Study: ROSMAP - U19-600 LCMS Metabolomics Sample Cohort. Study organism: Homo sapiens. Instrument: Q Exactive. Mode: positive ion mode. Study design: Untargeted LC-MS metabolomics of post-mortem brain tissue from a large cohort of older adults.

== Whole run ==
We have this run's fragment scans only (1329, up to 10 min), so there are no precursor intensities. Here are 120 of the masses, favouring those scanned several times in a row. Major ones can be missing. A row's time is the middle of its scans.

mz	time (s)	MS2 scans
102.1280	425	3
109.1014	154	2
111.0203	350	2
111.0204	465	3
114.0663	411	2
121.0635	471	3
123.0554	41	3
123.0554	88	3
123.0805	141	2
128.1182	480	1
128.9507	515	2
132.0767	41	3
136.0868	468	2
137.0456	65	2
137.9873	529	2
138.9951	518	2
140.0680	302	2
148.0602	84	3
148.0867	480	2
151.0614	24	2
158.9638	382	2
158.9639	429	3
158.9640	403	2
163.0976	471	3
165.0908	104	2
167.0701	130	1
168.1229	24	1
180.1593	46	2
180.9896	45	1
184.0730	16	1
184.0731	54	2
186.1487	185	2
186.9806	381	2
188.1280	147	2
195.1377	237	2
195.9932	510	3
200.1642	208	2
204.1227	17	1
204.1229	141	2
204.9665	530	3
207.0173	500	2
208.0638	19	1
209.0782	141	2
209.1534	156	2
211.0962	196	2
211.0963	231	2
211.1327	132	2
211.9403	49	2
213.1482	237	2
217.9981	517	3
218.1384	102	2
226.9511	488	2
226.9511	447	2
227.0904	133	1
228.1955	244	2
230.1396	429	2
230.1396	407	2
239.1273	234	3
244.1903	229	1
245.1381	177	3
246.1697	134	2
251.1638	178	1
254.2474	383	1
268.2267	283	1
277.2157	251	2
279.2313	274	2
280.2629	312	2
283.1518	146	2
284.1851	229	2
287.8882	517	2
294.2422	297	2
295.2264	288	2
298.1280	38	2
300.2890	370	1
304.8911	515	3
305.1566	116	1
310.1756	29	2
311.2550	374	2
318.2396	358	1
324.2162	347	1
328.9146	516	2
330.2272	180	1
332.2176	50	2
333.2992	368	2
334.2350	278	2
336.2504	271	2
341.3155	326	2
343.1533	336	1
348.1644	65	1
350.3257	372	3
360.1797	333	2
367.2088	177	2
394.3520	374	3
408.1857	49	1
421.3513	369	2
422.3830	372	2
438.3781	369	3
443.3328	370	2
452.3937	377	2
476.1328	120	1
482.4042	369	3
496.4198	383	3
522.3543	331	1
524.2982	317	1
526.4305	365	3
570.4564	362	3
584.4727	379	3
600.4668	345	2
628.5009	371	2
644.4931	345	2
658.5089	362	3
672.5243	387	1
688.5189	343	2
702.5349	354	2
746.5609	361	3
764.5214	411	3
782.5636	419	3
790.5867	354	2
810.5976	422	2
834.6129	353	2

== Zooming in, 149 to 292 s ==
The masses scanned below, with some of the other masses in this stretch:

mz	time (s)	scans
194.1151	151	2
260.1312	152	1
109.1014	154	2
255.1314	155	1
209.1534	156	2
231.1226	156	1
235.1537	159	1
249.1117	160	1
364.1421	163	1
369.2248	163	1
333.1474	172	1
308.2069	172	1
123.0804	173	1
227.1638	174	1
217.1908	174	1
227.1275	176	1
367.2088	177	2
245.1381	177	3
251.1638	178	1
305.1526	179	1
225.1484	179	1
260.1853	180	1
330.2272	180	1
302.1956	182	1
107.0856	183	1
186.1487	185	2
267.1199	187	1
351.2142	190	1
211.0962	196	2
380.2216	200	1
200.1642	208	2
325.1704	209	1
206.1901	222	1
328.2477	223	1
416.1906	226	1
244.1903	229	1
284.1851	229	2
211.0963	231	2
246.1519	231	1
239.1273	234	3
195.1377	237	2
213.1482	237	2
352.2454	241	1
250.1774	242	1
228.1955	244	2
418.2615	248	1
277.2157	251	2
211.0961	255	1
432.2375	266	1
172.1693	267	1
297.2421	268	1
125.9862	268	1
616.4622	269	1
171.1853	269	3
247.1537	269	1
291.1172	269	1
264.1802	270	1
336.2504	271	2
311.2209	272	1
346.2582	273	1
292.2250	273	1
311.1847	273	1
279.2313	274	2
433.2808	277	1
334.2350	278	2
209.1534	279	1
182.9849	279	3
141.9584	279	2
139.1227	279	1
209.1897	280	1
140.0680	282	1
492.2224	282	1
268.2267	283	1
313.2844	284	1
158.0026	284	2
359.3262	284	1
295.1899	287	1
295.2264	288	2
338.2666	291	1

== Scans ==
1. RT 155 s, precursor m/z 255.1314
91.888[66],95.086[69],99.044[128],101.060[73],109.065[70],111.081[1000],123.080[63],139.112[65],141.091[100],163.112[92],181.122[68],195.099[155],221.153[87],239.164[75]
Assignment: Low-mass fragments fit 141.091 C8H13O2+, 111.081 C7H11O+, 101.060 C5H9O2+, 99.044 C5H7O2+, 95.086 C7H11+.

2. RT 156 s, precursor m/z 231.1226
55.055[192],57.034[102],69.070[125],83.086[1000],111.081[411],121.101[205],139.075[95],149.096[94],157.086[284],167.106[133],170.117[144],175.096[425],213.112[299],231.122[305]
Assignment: C11H19O5+; most likely C11H18O5 as [M+H]+. No structure assigned. Confidence 0.88.
Assigned peaks:
55.055 = C4H7+
57.034 = C3H5O+
69.070 = C5H9+
83.086 = C6H11+
111.081 = C7H11O+
121.101 = C9H13+
139.075 = C8H11O2+ (loss of C3H8O3)
149.096 = C10H13O+
157.086 = C8H13O3+ (loss of C3H6O2)
167.106 = C10H15O2+ (loss of CH2O2 + H2O)
175.096 = C8H15O4+ (loss of C3H4O)
213.112 = C11H17O4+ (loss of H2O)
231.122 = C11H19O5+ (precursor)
Possible structures for C11H18O5 [M+H]+ (probability):
8-(oxiran-2-ylmethoxy)-8-oxooctanoic acid, O=C(O)CCCCCCC(=O)OCC1CO1: 0.28
other: 0.72

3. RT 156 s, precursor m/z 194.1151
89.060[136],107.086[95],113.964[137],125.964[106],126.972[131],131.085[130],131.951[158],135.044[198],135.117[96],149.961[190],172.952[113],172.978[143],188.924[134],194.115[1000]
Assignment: Likely inorganic or metal-containing ion. A better scan would help confirm this. Confidence 0.78.

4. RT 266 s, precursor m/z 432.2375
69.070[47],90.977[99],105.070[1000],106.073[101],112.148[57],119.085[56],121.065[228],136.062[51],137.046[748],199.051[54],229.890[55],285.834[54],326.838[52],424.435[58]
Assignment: C24H34NO6+; most likely C24H30O6 as [M+NH4]+. No structure assigned. A better scan would help confirm this. Confidence 0.92.
Assigned peaks:
69.070 = C5H9+
105.070 = C8H9+
119.085 = C9H11+
121.065 = C8H9O+
137.046 = C4H9O5+

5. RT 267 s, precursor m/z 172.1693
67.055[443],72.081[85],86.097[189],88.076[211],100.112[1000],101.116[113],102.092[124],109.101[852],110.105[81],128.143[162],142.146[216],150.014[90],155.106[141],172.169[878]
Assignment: C10H22NO+; most likely C10H21NO as [M+H]+. No structure assigned. Confidence 0.81.
Assigned peaks:
67.055 = C5H7+
72.081 = C4H10N+
86.097 = C5H12N+ (loss of C5H10O)
88.076 = C4H10NO+ (loss of C6H12)
100.112 = C6H14N+ (loss of C4H8O)
102.092 = C5H12NO+ (loss of C5H10)
109.101 = C8H13+
128.143 = C8H18N+ (loss of C2H4O)
172.169 = C10H22NO+ (precursor)

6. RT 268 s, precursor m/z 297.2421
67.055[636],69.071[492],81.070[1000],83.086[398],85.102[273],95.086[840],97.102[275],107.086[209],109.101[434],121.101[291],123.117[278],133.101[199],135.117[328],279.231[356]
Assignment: Tentatively the lipid FA 18:1;O2 (C18H34O4, [M+H-H2O]+). Confidence 0.54.
Assigned peaks:
67.055 = C5H7+
69.071 = C5H9+
81.070 = C6H9+
83.086 = C6H11+
85.102 = C6H13+
95.086 = C7H11+
97.102 = C7H13+
107.086 = C8H11+
109.101 = C8H13+
121.101 = C9H13+
123.117 = C9H15+
133.101 = C10H13+
135.117 = C10H15+

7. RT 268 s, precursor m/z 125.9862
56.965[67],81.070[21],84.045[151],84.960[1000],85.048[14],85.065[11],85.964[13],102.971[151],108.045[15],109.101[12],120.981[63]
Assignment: Reads as calcium adduct ion (CaC3H4NO2+). Confidence 0.65.

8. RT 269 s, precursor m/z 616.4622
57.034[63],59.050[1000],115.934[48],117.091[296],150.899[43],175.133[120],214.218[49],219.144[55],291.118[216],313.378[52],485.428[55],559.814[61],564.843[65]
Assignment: [M+NH4]+ of C30H62O11, probably PPG (10), CC(O)COC(C)COC(C)COC(C)COC(C)COC(C)COC(C)COC(C)COC(C)COC(C)CO. Confidence 0.78. Class: Organooxygen compounds.
Assigned peaks:
57.034 = C3H5O+
59.050 = C3H7O+
117.091 = C6H13O2+
175.133 = C9H19O3+
214.218 = C13H28NO+
Possible structures for C30H62O11 [M+NH4]+ (probability):
PPG (10), CC(O)COC(C)COC(C)COC(C)COC(C)COC(C)COC(C)COC(C)COC(C)COC(C)CO: 0.78
CC(O)COC(C)COC(C)COC(C)COC(C)COCC(C)OCC(C)OCC(C)OCC(C)OCC(C)O: 0.06
other: 0.16

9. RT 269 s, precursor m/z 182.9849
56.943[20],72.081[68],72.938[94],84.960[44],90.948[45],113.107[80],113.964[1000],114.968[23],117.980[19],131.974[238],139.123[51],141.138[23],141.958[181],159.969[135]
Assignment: Likely inorganic or metal-containing ion. Confidence 0.80.

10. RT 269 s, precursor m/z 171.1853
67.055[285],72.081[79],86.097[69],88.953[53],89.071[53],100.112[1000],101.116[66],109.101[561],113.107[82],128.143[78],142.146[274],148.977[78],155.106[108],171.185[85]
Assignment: C10H23N2+; most likely C10H22N2 as [M+H]+. No structure assigned. Confidence 0.84.
Assigned peaks:
67.055 = C5H7+
72.081 = C4H10N+ (loss of C6H13N)
86.097 = C5H12N+ (loss of C5H11N)
100.112 = C6H14N+ (loss of C4H9N)
113.107 = C6H13N2+ (loss of C4H10)
128.143 = C8H18N+ (loss of C2H5N)
171.185 = C10H23N2+ (precursor)

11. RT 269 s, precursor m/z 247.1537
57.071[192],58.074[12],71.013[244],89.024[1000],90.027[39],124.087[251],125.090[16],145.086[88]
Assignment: Tentatively dibutyl (s)-malate, CCCCOC(=O)CC(O)C(=O)OCCCC (C12H22O5, [M+H]+). Confidence 0.67. Class: Hydroxy acids and derivatives.
Assigned peaks:
57.071 = C4H9+
71.013 = C3H3O2+
89.024 = C3H5O3+
145.086 = C7H13O3+
Possible structures for C12H22O5 [M+H]+ (probability):
dibutyl (s)-malate, CCCCOC(=O)CC(O)C(=O)OCCCC: 0.67
other: 0.33

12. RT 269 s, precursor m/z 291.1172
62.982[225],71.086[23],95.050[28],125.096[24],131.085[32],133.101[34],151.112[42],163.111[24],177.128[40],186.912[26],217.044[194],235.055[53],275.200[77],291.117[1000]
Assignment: Elutes with scan 11, and together they fit one molecule, C12H22O5, as [M+H]+ there and [M+2Na-H]+ here. From this scan alone: Losses from the precursor: C4H8 to 235.055. Low-mass fragments fit 151.112 C10H15O+, 133.101 C10H13+, 125.096 C8H13O+, 95.050 C6H7O+.

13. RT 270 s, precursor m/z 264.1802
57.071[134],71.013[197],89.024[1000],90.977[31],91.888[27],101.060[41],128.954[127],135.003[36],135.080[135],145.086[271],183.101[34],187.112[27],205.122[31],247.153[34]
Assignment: Elutes with scan 11, and the two masses fit one molecule, C12H22O5, as [M+H]+ there and [M+NH4]+ here. [M+NH4]+ of C12H22O5, probably dibutyl (s)-malate, CCCCOC(=O)CC(O)C(=O)OCCCC. Confidence 0.72.
Assigned peaks:
57.071 = C4H9+ (*CCCC)
71.013 = C3H3O2+
89.024 = C3H5O3+
101.060 = C5H9O2+ (*C(=O)OCCCC)
135.080 = C9H11O+
145.086 = C7H13O3+
Possible structures for C12H22O5 [M+NH4]+ (probability):
dibutyl (s)-malate, CCCCOC(=O)CC(O)C(=O)OCCCC: 0.72
other: 0.28

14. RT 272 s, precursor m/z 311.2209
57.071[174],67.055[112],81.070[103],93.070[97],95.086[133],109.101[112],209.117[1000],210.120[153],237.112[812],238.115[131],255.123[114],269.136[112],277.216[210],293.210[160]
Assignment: Composition C18H31O4+; not identified further.

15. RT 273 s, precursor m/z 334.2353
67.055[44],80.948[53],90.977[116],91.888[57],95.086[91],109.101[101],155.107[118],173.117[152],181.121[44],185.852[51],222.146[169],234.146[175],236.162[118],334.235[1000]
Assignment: Tentative composition C18H33NNaO3+. A better scan would help confirm this. Confidence 0.72.
Assigned peaks:
67.055 = C5H7+
95.086 = C7H11+
109.101 = C8H13+
155.107 = C9H15O2+
173.117 = C9H17O3+
181.121 = C9H18NaO2+
222.146 = C11H21NNaO2+
234.146 = C12H21NNaO2+
236.162 = C12H23NNaO2+ (loss of C6H10O)
334.235 = C18H33NNaO3+ (precursor)

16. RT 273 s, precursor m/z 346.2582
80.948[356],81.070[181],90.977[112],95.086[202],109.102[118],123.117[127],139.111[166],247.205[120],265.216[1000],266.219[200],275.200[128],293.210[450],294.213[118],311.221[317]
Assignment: C18H36NO5+; most likely C18H32O5 as [M+NH4]+. No structure assigned.

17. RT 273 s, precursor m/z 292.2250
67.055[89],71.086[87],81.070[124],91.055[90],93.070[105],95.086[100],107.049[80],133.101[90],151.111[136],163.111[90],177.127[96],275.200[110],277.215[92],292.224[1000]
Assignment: Losses from the precursor: NH3 to 275.200. Low-mass fragments fit 133.101 C10H13+, 95.086 C7H11+, 91.055 C7H7+, 81.070 C6H9+, 71.086 C5H11+. Often a marker: 91.055 (benzyl or tropylium); isomers are possible.

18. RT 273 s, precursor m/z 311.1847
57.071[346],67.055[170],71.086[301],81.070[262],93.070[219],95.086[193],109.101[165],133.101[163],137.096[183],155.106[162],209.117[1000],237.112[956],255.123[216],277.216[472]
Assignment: C17H27O5+; most likely C17H26O5 as [M+H]+. No structure assigned. Confidence 0.82.
Assigned peaks:
57.071 = C4H9+
67.055 = C5H7+
71.086 = C5H11+
81.070 = C6H9+
93.070 = C7H9+
95.086 = C7H11+
109.101 = C8H13+
133.101 = C10H13+
137.096 = C9H13O+
155.106 = C9H15O2+
209.117 = C12H17O3+
237.112 = C13H17O4+ (loss of C4H10O)
255.123 = C13H19O5+ (loss of C4H8)

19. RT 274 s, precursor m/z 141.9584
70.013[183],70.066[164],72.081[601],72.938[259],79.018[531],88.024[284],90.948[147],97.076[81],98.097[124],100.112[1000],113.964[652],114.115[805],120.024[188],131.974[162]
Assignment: Reads as iron adduct ion (FeC3H4NO2+). A better scan would help confirm this. Confidence 0.95.

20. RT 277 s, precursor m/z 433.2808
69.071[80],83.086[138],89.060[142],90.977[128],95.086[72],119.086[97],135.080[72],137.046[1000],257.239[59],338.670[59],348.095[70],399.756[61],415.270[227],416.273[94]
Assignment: Candidate ion formulas, none certain: C23H37N4O4+, score 0.20. Low-mass fragments fit 137.046 C5H5N4O+, 135.080 C9H11O+, 119.086 C9H11+, 95.086 C7H11+, 89.060 C4H9O2+, 83.086 C6H11+.

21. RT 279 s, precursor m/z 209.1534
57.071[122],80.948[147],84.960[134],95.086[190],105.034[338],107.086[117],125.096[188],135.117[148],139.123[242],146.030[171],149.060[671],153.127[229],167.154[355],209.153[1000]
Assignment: Tentative composition C13H21O2+.

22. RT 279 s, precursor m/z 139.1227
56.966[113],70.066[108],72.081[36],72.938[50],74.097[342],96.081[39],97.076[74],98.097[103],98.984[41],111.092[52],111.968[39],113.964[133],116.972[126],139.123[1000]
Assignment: Tentative composition C8H15N2+. The call may need more than this one scan. Confidence 0.78.
Assigned peaks:
70.066 = C4H8N+ (loss of C4H7N)
72.081 = C4H10N+ (loss of C4H5N)
74.097 = C4H12N+ (loss of C4H3N)
96.081 = C6H10N+ (loss of C2H5N)
97.076 = C5H9N2+ (loss of C3H6)
98.097 = C6H12N+ (loss of C2H3N)
111.092 = C6H11N2+ (loss of C2H4)
139.123 = C8H15N2+ (precursor)

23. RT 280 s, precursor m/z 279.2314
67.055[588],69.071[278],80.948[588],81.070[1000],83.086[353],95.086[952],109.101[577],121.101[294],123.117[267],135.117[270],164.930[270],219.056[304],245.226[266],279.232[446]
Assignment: Tentatively the lipid FA 18:2;O (C18H32O3, [M+H-H2O]+). Confidence 0.54.
Assigned peaks:
67.055 = C5H7+
69.071 = C5H9+
81.070 = C6H9+
83.086 = C6H11+
95.086 = C7H11+
109.101 = C8H13+
121.101 = C9H13+
123.117 = C9H15+
135.117 = C10H15+
279.232 = C18H31O2+ (precursor)

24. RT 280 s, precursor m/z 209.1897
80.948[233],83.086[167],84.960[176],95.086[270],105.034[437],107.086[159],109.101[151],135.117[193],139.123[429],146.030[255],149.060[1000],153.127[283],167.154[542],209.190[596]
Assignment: Composition C14H25O+; not identified further.

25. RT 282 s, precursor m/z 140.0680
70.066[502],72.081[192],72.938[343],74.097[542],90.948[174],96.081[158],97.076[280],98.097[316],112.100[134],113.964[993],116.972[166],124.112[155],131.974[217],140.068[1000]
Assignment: Low-mass fragments fit 72.081 C4H10N+, 70.066 C4H8N+. Often a marker: 70.066 (proline immonium); isomers are possible.

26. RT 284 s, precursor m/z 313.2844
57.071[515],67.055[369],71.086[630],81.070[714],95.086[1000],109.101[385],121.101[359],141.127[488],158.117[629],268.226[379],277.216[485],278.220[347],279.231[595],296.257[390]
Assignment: Tentative composition C18H37N2O2+. This ion alone may not settle the call. Confidence 0.87.
Assigned peaks:
57.071 = C4H9+
67.055 = C5H7+
71.086 = C5H11+
81.070 = C6H9+
95.086 = C7H11+
109.101 = C8H13+
121.101 = C9H13+
141.127 = C9H17O+
158.117 = C8H16NO2+

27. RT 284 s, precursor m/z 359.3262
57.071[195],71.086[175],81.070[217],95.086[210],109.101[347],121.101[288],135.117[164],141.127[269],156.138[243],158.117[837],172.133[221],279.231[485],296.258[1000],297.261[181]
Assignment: Tentative composition C20H43N2O3+. Confidence 0.67.
Assigned peaks:
57.071 = C4H9+
71.086 = C5H11+
81.070 = C6H9+
95.086 = C7H11+
109.101 = C8H13+
121.101 = C9H13+
135.117 = C10H15+
141.127 = C9H17O+
156.138 = C9H18NO+
158.117 = C8H16NO2+
172.133 = C9H18NO2+

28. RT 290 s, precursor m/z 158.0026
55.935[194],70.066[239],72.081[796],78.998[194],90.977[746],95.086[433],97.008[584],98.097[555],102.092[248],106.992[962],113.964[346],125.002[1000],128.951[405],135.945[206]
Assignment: Unknown.

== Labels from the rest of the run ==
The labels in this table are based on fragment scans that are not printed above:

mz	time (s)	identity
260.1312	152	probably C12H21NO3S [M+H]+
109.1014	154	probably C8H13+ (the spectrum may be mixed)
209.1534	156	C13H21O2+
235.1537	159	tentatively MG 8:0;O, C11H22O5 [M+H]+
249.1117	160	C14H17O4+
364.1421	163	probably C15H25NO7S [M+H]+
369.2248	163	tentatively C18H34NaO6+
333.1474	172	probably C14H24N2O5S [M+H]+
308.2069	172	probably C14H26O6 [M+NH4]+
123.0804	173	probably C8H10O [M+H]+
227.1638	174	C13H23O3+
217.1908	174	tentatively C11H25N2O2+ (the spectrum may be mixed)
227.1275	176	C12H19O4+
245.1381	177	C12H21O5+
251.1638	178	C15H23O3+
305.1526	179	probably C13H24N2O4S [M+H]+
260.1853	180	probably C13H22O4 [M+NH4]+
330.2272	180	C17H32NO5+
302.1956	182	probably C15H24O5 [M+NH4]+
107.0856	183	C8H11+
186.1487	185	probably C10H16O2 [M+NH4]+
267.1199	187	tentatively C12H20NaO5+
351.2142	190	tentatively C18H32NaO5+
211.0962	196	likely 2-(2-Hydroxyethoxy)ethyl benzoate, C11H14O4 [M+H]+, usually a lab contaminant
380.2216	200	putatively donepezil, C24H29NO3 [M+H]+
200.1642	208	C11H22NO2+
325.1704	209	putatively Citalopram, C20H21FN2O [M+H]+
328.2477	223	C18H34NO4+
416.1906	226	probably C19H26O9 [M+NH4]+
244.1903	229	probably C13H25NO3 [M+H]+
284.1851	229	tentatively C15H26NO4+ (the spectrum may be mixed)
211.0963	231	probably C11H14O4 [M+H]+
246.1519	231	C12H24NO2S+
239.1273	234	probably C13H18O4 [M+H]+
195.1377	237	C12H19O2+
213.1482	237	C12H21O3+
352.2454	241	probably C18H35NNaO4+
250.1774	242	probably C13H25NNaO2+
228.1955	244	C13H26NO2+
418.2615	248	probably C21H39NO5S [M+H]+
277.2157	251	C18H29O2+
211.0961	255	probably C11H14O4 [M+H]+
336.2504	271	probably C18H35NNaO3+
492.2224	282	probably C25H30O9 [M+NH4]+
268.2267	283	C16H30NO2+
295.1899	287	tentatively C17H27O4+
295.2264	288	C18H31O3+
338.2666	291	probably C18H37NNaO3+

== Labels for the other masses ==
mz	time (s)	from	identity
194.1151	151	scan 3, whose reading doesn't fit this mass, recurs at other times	unlabelled (perhaps background, or a peak's tail)
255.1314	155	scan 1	unlabelled
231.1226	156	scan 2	probably C11H18O5 [M+H]+
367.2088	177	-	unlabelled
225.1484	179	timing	probably [M+H-H2O]+ of the molecule that gives 260.1853 (C13H22O4)
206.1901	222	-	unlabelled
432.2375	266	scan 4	probably C24H30O6 [M+NH4]+
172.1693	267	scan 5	probably C10H21NO [M+H]+
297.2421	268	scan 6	tentatively FA 18:1;O2, C18H34O4 [M+H-H2O]+
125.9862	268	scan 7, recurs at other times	probably a calcium adduct ion (perhaps background, or a peak's tail)
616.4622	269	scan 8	likely PPG (10), C30H62O11 [M+NH4]+, usually a lab contaminant
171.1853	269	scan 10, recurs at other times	probably C10H22N2 [M+H]+ (perhaps background, or a peak's tail)
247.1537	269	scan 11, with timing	probably [M+H]+ of the molecule that gives 264.1802 (likely dibutyl (s)-malate), usually a lab contaminant
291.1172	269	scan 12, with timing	probably [M+2Na-H]+ of the molecule that gives 264.1802 (likely dibutyl (s)-malate), usually a lab contaminant
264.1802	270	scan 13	likely dibutyl (s)-malate, C12H22O5 [M+NH4]+, usually a lab contaminant
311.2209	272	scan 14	probably C18H31O4+
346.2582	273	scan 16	probably C18H32O5 [M+NH4]+
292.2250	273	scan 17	unlabelled
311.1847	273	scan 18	probably C17H26O5 [M+H]+
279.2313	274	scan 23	tentatively FA 18:2;O, C18H32O3 [M+H-H2O]+
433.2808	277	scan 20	unlabelled
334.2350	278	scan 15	tentatively C18H33NNaO3+
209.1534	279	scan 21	tentatively C13H21O2+
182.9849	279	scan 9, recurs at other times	probably an inorganic or metal-containing ion (perhaps background, or a peak's tail)
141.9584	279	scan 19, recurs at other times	probably an iron adduct ion (perhaps background, or a peak's tail)
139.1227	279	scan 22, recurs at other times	tentatively C8H15N2+ (perhaps background, or a peak's tail)
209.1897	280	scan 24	probably C14H25O+
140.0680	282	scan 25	unlabelled
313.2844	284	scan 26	tentatively C18H37N2O2+
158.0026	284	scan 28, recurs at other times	unlabelled (perhaps background, or a peak's tail)
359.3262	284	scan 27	tentatively C20H43N2O3+

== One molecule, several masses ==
- At 180 s, 2 masses probably come from one molecule, C13H22O4: 260.1853 [M+NH4]+ and 225.1484 [M+H-H2O]+.
- At 270 s, 3 masses probably come from one molecule, likely dibutyl (s)-malate (C12H22O5), usually a lab contaminant: 264.1802 [M+NH4]+, 247.1537 [M+H]+ and 291.1172 [M+2Na-H]+.